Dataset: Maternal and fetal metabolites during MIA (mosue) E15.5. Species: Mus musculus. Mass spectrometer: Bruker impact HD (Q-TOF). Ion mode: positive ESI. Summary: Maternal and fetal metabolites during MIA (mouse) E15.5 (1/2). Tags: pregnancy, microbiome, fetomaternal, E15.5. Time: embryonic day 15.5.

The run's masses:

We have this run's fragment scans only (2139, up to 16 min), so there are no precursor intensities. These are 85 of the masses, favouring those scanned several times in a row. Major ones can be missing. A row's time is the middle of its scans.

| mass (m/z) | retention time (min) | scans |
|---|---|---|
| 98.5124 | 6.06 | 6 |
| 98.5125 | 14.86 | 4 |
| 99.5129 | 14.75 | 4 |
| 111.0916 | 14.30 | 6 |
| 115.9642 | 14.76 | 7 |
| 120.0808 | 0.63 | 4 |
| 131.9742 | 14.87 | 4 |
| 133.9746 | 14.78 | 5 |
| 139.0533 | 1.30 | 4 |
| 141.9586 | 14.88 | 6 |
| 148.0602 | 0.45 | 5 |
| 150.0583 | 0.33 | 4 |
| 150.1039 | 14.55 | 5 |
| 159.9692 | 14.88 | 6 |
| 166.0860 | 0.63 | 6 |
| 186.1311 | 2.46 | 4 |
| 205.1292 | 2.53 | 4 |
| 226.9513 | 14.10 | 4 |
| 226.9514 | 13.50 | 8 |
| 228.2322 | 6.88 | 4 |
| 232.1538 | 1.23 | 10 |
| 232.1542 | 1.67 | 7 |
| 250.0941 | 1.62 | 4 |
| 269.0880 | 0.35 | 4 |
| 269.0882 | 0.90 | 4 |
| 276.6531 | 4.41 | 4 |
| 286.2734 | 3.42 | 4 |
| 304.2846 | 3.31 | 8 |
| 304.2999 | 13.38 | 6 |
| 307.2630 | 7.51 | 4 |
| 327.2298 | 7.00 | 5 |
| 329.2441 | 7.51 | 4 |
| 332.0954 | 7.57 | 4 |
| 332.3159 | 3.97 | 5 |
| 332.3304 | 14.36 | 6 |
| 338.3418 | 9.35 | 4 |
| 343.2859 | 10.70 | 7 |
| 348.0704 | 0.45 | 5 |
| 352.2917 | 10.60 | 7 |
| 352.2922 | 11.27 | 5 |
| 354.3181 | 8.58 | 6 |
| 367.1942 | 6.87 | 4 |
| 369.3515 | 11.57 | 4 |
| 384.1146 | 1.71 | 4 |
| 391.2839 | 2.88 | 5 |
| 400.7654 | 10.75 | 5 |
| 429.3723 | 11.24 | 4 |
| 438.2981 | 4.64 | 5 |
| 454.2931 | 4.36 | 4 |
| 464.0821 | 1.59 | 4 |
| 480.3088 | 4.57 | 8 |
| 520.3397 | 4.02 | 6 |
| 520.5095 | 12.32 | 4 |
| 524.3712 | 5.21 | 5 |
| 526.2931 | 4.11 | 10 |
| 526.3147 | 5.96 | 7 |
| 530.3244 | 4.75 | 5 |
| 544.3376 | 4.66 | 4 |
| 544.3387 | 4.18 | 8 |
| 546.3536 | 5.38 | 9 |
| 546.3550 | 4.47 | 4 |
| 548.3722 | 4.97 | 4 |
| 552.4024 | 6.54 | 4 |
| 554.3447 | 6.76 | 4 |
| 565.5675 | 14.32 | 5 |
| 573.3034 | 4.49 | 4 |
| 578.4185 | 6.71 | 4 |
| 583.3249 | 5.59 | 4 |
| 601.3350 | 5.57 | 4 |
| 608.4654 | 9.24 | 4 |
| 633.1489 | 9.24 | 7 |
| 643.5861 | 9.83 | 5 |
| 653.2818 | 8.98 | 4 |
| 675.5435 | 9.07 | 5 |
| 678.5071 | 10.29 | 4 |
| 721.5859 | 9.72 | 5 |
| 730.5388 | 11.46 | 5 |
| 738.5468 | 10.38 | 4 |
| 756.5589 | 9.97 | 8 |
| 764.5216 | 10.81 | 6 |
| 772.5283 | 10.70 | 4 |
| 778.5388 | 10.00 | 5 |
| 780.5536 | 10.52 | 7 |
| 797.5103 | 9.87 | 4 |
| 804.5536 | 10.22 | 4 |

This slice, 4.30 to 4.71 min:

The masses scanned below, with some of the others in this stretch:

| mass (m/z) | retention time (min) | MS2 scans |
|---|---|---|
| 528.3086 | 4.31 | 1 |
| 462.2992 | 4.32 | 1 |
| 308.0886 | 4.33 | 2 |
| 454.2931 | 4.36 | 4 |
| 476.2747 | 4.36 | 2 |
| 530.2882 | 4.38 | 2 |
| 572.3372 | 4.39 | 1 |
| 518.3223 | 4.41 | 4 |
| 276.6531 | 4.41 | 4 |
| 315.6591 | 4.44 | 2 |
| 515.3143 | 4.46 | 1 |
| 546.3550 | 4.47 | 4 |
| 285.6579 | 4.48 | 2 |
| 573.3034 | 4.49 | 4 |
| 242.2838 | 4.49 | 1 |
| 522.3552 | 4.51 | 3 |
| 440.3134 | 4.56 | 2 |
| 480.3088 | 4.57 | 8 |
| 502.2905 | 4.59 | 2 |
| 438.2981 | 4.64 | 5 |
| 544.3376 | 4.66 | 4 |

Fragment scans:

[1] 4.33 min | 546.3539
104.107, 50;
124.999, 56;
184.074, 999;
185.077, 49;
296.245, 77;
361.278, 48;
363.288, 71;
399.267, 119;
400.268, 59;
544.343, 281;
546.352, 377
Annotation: Fragments are those of a lysophosphatidylcholine. Mass fits LPC 20:3, C28H52NO7P, as [M+H]+. The chain is known only by its carbons and double bonds.
Peak assignments: 546.352 = C28H53NO7P+ (precursor); 363.288 = C23H39O3+; 124.999 = C2H6O4P+; 104.107 = C5H14NO+

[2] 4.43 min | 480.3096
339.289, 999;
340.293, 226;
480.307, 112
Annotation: LPE 18:1, C23H46NO7P, [M+H]+; lysophosphatidylethanolamine by its class-specific fragments. Double-bond position and branching are not determined.
Peak assignments: 480.307 = C23H47NO7P+ (precursor); 339.289 = C21H39O3+

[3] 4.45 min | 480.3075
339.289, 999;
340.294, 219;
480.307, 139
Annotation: [M+H]+ of LPE 18:1, C23H46NO7P (rule-based lipid annotation). Double-bond position and branching are not determined.
Peak assignments: 480.307 = C23H47NO7P+ (precursor); 339.289 = C21H39O3+

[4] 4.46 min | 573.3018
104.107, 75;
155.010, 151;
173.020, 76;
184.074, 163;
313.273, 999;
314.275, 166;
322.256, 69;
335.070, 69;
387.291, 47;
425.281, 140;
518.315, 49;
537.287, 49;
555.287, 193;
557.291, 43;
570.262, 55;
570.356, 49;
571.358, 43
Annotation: Tentatively the lipid LPI 16:0 (C25H49O12P, [M+H]+). A better scan would help confirm this. Estimated probability 0.54.
Peak assignments: 555.287 = C25H48O11P+ (H2O lost); 425.281 = C24H42O4P+; 313.273 = C19H37O3+; 173.020 = C3H10O6P+; 155.010 = C3H8O5P+

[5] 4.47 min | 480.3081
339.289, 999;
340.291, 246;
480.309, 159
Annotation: Lipid: LPE 18:1 (C23H46NO7P, [M+H]+).
Peak assignments: 480.309 = C23H47NO7P+ (precursor); 339.289 = C21H39O3+

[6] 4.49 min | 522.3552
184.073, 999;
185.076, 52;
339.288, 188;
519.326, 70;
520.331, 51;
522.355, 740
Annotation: [M+H]+ of LPC 18:1, C26H52NO7P (rule-based lipid annotation). Double-bond position and branching are not determined.
Peak assignments: 522.355 = C26H53NO7P+ (precursor); 339.288 = C21H39O3+; 184.073 = C5H15NO4P+

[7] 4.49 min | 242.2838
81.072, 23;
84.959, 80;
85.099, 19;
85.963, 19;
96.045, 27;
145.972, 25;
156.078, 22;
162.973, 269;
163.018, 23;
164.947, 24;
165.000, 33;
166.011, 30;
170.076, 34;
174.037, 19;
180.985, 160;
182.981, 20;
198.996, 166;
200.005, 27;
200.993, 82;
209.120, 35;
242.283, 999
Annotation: Best ion formula, uncertain: C16H36N+.

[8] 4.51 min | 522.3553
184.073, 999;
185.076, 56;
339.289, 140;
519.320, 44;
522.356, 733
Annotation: [M+H]+ of LPC 18:1, C26H52NO7P (rule-based lipid annotation). Double-bond position and branching are not determined.
Peak assignments: 522.356 = C26H53NO7P+ (precursor); 339.289 = C21H39O3+; 184.073 = C5H15NO4P+

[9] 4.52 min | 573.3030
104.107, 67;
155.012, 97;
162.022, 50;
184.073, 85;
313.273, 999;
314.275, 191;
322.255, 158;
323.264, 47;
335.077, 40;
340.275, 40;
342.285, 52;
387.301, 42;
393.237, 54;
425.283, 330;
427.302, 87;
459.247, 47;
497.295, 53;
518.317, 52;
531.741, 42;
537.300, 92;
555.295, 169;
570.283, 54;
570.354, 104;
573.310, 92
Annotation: Tentatively the lipid LPI 16:0 (C25H49O12P, [M+H]+). A better scan would help confirm this. Estimated probability 0.54.
Peak assignments: 459.247 = C23H40O7P+; 427.302 = C24H43O6+; 393.237 = C19H38O6P+; 387.301 = C22H44O3P+; 313.273 = C19H37O3+

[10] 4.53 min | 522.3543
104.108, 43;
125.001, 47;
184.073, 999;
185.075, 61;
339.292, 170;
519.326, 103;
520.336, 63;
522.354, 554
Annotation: LPC 18:1, C26H52NO7P, [M+H]+; lysophosphatidylcholine by its class-specific fragments. Double-bond position and branching are not determined.
Peak assignments: 522.354 = C26H53NO7P+ (precursor); 339.292 = C24H37N+•; 184.073 = C5H15NO4P+; 104.108 = C5H14NO+

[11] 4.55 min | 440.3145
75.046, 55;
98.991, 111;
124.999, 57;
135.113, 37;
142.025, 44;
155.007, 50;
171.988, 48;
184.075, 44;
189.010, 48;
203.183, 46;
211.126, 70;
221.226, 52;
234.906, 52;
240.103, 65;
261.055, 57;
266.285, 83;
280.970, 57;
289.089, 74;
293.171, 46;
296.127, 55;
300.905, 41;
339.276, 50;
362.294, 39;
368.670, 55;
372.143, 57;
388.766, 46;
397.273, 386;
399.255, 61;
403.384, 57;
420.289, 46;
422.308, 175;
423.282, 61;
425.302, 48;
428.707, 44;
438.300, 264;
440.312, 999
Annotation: Best ion formula, uncertain: C28H42NO3+.

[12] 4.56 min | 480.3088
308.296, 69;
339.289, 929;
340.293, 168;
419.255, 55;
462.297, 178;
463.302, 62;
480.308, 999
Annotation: LPE 18:1, C23H46NO7P, [M+H]+; lysophosphatidylethanolamine by its class-specific fragments. The chain is known only by its carbons and double bonds.
Peak assignments: 480.308 = C23H47NO7P+ (precursor); 462.297 = C23H45NO6P+ (H2O lost); 419.255 = C21H40O6P+ (C2H7NO lost); 339.289 = C21H39O3+

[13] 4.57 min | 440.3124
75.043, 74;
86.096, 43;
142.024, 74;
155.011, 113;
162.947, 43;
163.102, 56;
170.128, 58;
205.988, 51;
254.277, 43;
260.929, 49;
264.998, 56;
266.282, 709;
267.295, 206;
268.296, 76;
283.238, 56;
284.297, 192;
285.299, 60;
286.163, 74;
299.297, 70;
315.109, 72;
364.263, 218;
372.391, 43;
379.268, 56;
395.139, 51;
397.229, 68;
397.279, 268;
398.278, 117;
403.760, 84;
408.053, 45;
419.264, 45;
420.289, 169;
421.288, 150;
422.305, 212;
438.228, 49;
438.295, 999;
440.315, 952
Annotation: Best ion formula, uncertain: C28H42NO3+. A better scan would help confirm this.

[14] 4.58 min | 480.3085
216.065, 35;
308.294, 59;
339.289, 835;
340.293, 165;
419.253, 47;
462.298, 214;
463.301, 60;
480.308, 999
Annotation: Fragments are those of a lysophosphatidylethanolamine. Mass fits LPE 18:1, C23H46NO7P, as [M+H]+.
Peak assignments: 480.308 = C23H47NO7P+ (precursor); 462.298 = C23H45NO6P+ (H2O lost); 419.253 = C21H40O6P+ (C2H7NO lost); 339.289 = C21H39O3+; 308.294 = C20H38NO+

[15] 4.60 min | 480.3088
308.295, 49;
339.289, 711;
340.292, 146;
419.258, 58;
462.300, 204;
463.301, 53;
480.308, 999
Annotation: [M+H]+ of LPE 18:1, C23H46NO7P (rule-based lipid annotation). The chain is known only by its carbons and double bonds.
Peak assignments: 480.308 = C23H47NO7P+ (precursor); 339.289 = C21H39O3+; 308.295 = C20H38NO+

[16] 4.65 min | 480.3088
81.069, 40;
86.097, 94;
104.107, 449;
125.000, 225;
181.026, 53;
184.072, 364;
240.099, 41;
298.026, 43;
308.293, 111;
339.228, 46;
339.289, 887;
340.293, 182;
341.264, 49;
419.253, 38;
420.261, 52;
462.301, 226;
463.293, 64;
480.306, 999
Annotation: The ion is C23H47NO7P+. Estimated probability 1.00. Class: Glycerophospholipids.
Peak assignments: 480.306 = C23H47NO7P+ (precursor); 419.253 = C21H40O6P+ (C2H7NO lost); 339.289 = C21H39O3+; 339.228 = C16H36O5P+; 308.293 = C20H38NO+; 240.099 = C8H19NO5P+; 184.072 = C5H15NO4P+; 181.026 = C5H10O5P+; 125.000 = C2H6O4P+; 104.107 = C5H14NO+; 86.097 = C5H12N+; 81.069 = C6H9+

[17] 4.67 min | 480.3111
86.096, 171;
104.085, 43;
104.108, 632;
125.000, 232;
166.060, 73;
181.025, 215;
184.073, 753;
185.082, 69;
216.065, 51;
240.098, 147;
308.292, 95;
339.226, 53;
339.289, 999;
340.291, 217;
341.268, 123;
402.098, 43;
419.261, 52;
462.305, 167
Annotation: The ion is C23H47NO7P+. Estimated probability 1.00. Class: Glycerophospholipids.
Peak assignments: 341.268 = C20H37O4+; 339.289 = C21H39O3+; 339.226 = C16H36O5P+; 308.292 = C20H38NO+; 240.098 = C8H19NO5P+; 184.073 = C5H15NO4P+; 181.025 = C5H10O5P+; 125.000 = C2H6O4P+; 104.108 = C5H14NO+; 86.096 = C5H12N+

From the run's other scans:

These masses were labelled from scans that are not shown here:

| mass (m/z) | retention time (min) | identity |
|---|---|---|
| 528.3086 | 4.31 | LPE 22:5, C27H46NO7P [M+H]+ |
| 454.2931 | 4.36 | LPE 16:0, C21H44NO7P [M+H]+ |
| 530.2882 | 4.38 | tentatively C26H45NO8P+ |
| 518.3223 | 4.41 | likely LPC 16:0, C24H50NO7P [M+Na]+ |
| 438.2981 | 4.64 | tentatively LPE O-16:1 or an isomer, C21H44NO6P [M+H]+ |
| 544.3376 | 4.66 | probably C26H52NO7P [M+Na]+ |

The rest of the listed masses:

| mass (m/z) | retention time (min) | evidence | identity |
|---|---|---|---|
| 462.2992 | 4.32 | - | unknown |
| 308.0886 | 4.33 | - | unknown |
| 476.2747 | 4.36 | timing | probably [M+Na]+ of the molecule that gives 454.2931 (LPE 16:0) |
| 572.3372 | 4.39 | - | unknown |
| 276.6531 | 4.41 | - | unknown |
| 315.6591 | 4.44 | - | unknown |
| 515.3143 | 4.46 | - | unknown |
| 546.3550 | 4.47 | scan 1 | LPC 20:3, C28H52NO7P [M+H]+ |
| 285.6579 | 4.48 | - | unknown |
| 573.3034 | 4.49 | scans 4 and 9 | tentatively LPI 16:0, C25H49O12P [M+H]+ |
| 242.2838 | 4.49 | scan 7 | tentatively C16H36N+ |
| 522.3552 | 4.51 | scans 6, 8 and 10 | LPC 18:1, C26H52NO7P [M+H]+ |
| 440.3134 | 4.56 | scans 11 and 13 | tentatively C28H42NO3+ |
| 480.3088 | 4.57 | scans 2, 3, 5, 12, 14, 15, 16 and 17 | LPE 18:1, C23H46NO7P [M+H]+ |
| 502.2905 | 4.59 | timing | probably [M+Na]+ of the molecule that gives 480.3088 (LPE 18:1) |

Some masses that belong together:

- At 4.36 min, 2 masses probably come from one molecule, LPE 16:0 (C21H44NO7P): 454.2931 [M+H]+ and 476.2747 [M+Na]+.
- At 4.57 min, 2 masses probably come from one molecule, LPE 18:1 (C23H46NO7P): 480.3088 [M+H]+ and 502.2905 [M+Na]+.